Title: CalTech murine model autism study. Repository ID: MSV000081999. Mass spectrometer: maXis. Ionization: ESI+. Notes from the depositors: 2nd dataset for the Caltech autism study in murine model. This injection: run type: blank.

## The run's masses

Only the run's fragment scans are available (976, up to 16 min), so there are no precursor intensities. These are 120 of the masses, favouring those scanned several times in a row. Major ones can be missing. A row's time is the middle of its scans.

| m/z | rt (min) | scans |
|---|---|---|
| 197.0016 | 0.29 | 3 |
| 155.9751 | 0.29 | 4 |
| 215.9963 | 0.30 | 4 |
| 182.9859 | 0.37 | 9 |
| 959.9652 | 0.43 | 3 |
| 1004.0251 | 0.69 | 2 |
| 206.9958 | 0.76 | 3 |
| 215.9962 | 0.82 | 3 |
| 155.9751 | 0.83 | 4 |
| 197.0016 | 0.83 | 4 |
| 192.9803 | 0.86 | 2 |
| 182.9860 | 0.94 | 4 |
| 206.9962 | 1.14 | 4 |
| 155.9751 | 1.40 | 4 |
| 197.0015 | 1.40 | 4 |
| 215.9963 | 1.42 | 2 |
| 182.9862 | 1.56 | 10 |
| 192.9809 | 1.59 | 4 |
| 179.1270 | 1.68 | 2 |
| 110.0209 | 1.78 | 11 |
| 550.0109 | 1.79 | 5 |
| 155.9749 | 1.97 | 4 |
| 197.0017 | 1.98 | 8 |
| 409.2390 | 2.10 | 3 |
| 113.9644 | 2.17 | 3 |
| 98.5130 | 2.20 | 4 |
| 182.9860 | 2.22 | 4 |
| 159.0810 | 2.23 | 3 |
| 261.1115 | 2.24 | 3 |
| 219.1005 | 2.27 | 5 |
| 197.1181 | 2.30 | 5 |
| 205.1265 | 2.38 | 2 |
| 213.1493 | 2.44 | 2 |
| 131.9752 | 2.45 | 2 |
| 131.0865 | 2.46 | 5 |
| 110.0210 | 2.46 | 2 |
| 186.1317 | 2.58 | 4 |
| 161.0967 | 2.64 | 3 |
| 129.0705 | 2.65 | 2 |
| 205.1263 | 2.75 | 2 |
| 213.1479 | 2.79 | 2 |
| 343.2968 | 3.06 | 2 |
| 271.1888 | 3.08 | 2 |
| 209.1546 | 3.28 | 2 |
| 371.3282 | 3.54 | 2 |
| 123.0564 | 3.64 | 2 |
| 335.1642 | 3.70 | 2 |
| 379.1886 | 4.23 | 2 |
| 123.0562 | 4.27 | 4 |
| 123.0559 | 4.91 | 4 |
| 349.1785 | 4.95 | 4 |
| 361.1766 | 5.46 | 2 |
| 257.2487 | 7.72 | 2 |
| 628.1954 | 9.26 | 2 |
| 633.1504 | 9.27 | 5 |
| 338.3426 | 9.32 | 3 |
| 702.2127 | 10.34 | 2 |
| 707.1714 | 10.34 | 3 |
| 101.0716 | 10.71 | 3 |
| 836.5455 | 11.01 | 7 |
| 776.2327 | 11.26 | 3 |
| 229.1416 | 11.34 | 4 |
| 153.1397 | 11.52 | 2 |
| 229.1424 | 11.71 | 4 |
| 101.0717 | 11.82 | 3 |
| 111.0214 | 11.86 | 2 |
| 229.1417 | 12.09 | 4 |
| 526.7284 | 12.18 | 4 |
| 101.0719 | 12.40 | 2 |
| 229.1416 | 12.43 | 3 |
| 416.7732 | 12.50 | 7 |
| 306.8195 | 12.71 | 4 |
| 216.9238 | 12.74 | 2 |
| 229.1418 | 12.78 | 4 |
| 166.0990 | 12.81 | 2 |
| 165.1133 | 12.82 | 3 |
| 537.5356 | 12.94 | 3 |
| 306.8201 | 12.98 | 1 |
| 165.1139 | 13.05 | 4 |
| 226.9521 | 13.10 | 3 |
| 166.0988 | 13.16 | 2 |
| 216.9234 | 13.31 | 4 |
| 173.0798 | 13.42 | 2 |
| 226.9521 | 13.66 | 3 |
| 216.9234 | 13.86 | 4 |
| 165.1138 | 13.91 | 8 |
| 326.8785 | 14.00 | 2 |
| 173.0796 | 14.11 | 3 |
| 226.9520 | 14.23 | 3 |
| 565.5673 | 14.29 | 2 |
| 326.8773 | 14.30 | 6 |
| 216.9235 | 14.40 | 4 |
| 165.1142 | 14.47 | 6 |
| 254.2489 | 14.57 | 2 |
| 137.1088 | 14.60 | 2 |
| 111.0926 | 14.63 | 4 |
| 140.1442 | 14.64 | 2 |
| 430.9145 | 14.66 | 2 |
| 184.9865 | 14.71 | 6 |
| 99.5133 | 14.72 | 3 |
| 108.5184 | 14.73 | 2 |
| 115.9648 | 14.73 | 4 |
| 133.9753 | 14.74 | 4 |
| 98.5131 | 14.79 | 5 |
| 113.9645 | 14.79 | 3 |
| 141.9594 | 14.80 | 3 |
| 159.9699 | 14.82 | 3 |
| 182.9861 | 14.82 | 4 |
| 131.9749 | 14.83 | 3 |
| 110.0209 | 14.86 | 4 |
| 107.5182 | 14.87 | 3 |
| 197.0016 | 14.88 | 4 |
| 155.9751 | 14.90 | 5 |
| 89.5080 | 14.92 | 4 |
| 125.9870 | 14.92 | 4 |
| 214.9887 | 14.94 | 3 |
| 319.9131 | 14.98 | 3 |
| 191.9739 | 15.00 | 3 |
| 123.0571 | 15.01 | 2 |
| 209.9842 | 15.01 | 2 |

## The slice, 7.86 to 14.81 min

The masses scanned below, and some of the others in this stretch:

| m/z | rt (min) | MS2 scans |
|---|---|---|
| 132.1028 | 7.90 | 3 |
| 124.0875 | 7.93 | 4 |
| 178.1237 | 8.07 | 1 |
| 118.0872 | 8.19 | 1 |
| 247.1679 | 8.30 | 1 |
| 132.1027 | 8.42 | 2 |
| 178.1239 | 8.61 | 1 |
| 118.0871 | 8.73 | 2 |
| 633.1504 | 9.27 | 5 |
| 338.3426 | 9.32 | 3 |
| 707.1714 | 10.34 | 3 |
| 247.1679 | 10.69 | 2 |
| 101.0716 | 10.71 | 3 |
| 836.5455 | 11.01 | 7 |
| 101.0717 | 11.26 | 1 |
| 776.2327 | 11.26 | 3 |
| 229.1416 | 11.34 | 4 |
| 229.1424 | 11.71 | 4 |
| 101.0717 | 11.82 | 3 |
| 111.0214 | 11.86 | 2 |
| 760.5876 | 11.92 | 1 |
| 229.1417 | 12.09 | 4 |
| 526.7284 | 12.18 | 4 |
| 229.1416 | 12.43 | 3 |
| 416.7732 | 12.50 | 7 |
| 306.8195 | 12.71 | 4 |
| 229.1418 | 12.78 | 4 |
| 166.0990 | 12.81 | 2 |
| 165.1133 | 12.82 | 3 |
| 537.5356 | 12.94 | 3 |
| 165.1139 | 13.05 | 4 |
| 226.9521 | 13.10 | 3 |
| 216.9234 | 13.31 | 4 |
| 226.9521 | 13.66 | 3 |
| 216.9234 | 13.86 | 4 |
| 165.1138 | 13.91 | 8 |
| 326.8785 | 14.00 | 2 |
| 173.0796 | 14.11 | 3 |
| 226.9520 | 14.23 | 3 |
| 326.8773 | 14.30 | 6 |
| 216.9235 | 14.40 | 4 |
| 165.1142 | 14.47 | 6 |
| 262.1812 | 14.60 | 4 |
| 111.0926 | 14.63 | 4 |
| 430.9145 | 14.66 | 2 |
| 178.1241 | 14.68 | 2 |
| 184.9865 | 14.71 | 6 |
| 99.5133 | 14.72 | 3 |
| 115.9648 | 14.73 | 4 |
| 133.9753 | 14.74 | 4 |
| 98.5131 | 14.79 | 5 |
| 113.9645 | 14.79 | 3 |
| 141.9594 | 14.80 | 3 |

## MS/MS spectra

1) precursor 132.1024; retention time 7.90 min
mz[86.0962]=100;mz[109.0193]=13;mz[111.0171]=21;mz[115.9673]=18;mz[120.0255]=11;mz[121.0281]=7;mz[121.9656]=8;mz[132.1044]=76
Tentative formulas, best first: C6H14NO2+, score 0.14. Neutral losses: CH2O2 to 86.0962.

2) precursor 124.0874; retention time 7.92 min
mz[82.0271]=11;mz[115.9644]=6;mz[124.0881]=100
Composition C6H10N3+; not identified further. A better scan would help confirm this.

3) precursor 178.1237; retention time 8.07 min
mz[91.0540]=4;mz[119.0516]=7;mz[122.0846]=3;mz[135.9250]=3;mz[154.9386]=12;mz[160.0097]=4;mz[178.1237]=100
Composition C11H16NO+; not identified further. A better scan would help confirm this.

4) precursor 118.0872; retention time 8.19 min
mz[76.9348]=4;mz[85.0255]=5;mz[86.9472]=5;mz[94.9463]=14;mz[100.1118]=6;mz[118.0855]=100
Best ion formula, uncertain: C5H12NO2+. A better scan would help confirm this.

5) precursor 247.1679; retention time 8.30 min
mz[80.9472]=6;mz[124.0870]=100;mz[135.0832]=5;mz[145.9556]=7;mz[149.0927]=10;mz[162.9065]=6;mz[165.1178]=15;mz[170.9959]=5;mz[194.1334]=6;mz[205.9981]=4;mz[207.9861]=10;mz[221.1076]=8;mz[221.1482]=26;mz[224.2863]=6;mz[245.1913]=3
Best ion formula, uncertain: C16H23O2+. A better scan would help confirm this. Estimated probability 0.82.

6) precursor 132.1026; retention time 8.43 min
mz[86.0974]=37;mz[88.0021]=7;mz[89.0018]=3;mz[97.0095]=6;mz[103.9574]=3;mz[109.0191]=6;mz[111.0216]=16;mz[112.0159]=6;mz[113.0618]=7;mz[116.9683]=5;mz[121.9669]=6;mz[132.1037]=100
Neutral losses: CH2O2 to 86.0974.

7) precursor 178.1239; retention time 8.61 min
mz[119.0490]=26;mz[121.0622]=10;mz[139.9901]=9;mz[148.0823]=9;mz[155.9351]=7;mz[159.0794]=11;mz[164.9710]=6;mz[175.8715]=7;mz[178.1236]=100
Composition C11H16NO+; not identified further. A better scan would help confirm this.

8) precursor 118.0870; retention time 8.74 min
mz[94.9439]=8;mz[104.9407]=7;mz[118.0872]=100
Best ion formula, uncertain: C5H12NO2+. A better scan would help confirm this.

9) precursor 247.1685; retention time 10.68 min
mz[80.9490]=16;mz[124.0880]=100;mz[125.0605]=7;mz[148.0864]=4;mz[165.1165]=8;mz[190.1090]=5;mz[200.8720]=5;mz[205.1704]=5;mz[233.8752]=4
Best ion formula, uncertain: C16H23O2+. Estimated probability 0.54.
Peak assignments:
- 125.0605: C7H9O2+

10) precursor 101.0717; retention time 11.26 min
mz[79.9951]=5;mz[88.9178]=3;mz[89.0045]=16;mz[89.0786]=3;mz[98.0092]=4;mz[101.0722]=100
Composition C4H9N2O+; not identified further. A better scan would help confirm this.

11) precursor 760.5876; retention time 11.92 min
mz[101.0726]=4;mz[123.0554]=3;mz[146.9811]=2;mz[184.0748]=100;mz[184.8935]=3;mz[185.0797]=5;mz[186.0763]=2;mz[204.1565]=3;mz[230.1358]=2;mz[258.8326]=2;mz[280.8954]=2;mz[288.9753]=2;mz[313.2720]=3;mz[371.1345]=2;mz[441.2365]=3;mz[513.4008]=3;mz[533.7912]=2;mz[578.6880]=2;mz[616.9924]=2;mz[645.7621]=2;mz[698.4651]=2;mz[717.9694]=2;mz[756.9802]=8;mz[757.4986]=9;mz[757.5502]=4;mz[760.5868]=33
Likely formula C42H82NO8P ([M+H]+, ion C42H83NO8P+). Estimated probability 0.89. Class: Glycerophospholipids.
Peak assignments:
- 184.0748: C12H10NO+
- 760.5868: C42H83NO8P+ precursor

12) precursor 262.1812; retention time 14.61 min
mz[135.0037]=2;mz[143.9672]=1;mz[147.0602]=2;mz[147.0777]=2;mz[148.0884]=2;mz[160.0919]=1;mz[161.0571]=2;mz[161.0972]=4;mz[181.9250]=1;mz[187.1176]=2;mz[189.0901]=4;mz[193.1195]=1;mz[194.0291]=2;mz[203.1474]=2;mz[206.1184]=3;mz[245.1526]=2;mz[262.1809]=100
Best ion formula, uncertain: C16H24NO2+.

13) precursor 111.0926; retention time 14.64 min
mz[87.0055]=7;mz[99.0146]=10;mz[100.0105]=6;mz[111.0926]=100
Best ion formula, uncertain: C6H11N2+. A better scan would help confirm this.

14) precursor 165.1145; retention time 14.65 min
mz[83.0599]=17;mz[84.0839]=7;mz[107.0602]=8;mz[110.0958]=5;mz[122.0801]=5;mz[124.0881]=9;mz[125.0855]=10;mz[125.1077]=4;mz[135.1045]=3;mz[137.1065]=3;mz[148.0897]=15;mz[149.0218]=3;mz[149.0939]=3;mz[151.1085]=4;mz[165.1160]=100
The ion at 83.0599 would be the monomer if this is a proton-bound dimer. Neutral losses: CH2O to 135.1045.

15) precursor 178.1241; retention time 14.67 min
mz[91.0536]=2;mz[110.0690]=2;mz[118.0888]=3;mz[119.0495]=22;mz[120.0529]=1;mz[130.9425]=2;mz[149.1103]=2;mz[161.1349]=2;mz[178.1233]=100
Composition C11H16NO+; not identified further. A better scan would help confirm this. Estimated probability 0.96.
Peak assignments:
- 91.0536: C7H7+
- 119.0495: C8H7O+
- 178.1233: C11H16NO+ precursor

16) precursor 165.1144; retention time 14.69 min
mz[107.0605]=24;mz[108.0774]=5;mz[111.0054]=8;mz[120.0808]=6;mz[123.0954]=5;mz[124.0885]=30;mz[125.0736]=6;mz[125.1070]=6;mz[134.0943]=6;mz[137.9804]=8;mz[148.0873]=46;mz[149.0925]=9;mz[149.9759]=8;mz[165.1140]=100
Best ion formula, uncertain: C8H13N4+. A better scan would help confirm this.

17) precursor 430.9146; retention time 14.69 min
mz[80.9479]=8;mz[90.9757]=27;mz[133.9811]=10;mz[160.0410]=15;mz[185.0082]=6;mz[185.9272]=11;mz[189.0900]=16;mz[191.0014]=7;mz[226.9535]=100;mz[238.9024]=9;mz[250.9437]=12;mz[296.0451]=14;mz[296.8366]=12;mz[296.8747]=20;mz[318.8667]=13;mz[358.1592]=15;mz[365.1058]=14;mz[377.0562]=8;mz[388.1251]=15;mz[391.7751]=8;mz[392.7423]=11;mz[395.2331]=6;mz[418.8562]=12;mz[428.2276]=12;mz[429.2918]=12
Reads as salt cluster ion. A better scan would help confirm this. Estimated probability 0.64.

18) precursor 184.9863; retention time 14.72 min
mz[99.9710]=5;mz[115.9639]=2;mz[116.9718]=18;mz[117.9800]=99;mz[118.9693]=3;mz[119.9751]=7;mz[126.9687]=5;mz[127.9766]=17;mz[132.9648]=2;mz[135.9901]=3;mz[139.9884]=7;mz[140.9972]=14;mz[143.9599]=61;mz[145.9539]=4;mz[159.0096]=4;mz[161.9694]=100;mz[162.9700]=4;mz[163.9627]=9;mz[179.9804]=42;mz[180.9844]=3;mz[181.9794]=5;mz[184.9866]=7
Reads as inorganic or metal-containing ion. Estimated probability 0.80.

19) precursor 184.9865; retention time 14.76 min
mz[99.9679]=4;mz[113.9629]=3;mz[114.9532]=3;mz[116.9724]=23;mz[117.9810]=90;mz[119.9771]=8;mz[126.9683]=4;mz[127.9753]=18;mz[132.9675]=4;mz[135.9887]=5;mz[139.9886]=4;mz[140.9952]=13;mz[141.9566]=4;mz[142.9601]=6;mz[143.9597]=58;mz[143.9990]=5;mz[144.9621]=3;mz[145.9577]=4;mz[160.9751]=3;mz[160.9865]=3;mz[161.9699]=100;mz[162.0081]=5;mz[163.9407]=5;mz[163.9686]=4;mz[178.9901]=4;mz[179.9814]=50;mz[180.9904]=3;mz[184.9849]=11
Reads as inorganic or metal-containing ion. Estimated probability 0.80.

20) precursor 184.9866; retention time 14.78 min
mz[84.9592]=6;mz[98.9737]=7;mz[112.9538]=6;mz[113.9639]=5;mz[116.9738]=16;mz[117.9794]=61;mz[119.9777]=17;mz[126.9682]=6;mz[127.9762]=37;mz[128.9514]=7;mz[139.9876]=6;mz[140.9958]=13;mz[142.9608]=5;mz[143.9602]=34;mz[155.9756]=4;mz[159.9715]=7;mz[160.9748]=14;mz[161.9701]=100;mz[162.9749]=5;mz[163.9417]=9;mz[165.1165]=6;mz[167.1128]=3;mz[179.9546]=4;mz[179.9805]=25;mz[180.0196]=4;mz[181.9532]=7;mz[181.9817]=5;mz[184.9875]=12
Reads as inorganic or metal-containing ion. Estimated probability 0.80.

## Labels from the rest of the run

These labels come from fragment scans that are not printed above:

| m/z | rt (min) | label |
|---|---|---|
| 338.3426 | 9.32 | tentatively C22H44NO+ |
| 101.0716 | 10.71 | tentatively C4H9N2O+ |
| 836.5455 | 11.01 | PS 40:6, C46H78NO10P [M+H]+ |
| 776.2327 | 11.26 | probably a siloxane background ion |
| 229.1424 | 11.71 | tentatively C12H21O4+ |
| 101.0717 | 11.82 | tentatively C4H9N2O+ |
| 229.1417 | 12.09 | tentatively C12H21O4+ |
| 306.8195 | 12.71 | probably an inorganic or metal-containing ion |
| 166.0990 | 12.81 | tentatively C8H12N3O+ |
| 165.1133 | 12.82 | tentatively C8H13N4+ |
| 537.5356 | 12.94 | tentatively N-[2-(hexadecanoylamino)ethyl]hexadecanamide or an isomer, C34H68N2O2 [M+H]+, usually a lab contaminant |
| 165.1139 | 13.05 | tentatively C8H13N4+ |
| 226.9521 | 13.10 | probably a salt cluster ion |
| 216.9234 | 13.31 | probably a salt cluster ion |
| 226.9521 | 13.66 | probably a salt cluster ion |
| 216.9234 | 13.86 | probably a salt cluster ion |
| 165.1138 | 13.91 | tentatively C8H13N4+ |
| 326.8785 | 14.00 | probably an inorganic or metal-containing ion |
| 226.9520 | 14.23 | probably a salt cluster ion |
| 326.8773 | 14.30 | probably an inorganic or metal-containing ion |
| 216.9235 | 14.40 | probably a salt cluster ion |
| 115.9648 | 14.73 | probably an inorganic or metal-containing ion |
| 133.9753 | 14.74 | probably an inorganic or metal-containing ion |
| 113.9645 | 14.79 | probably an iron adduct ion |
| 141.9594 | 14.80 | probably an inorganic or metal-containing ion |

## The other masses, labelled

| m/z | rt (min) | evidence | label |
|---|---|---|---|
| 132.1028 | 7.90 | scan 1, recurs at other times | no label (perhaps background, or a peak's tail) |
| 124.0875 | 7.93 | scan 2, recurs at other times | probably C6H10N3+ (perhaps background, or a peak's tail) |
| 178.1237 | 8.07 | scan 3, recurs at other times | probably C11H16NO+ (perhaps background, or a peak's tail) |
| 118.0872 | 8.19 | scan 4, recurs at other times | tentatively C5H12NO2+ (perhaps background, or a peak's tail) |
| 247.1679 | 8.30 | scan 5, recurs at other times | tentatively C16H23O2+ (perhaps background, or a peak's tail) |
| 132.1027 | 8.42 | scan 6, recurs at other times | no label (perhaps background, or a peak's tail) |
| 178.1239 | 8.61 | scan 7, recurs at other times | probably C11H16NO+ (perhaps background, or a peak's tail) |
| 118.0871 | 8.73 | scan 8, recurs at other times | tentatively C5H12NO2+ (perhaps background, or a peak's tail) |
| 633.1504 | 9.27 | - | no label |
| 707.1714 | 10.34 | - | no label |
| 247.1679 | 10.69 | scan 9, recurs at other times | tentatively C16H23O2+ (perhaps background, or a peak's tail) |
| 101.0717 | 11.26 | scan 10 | probably C4H9N2O+ |
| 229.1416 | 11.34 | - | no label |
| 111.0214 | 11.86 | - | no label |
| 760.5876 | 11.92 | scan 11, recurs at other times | probably C42H82NO8P [M+H]+ (perhaps background, or a peak's tail) |
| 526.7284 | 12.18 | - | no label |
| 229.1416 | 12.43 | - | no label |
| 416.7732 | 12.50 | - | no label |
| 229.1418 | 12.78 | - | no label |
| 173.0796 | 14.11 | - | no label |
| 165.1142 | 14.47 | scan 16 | tentatively C8H13N4+ |
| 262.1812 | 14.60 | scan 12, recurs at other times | tentatively C16H24NO2+ (perhaps background, or a peak's tail) |
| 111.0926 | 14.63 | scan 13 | tentatively C6H11N2+ |
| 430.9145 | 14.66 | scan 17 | probably a salt cluster ion |
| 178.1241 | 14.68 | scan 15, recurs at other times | probably C11H16NO+ (perhaps background, or a peak's tail) |
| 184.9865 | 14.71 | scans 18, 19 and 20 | probably an inorganic or metal-containing ion |
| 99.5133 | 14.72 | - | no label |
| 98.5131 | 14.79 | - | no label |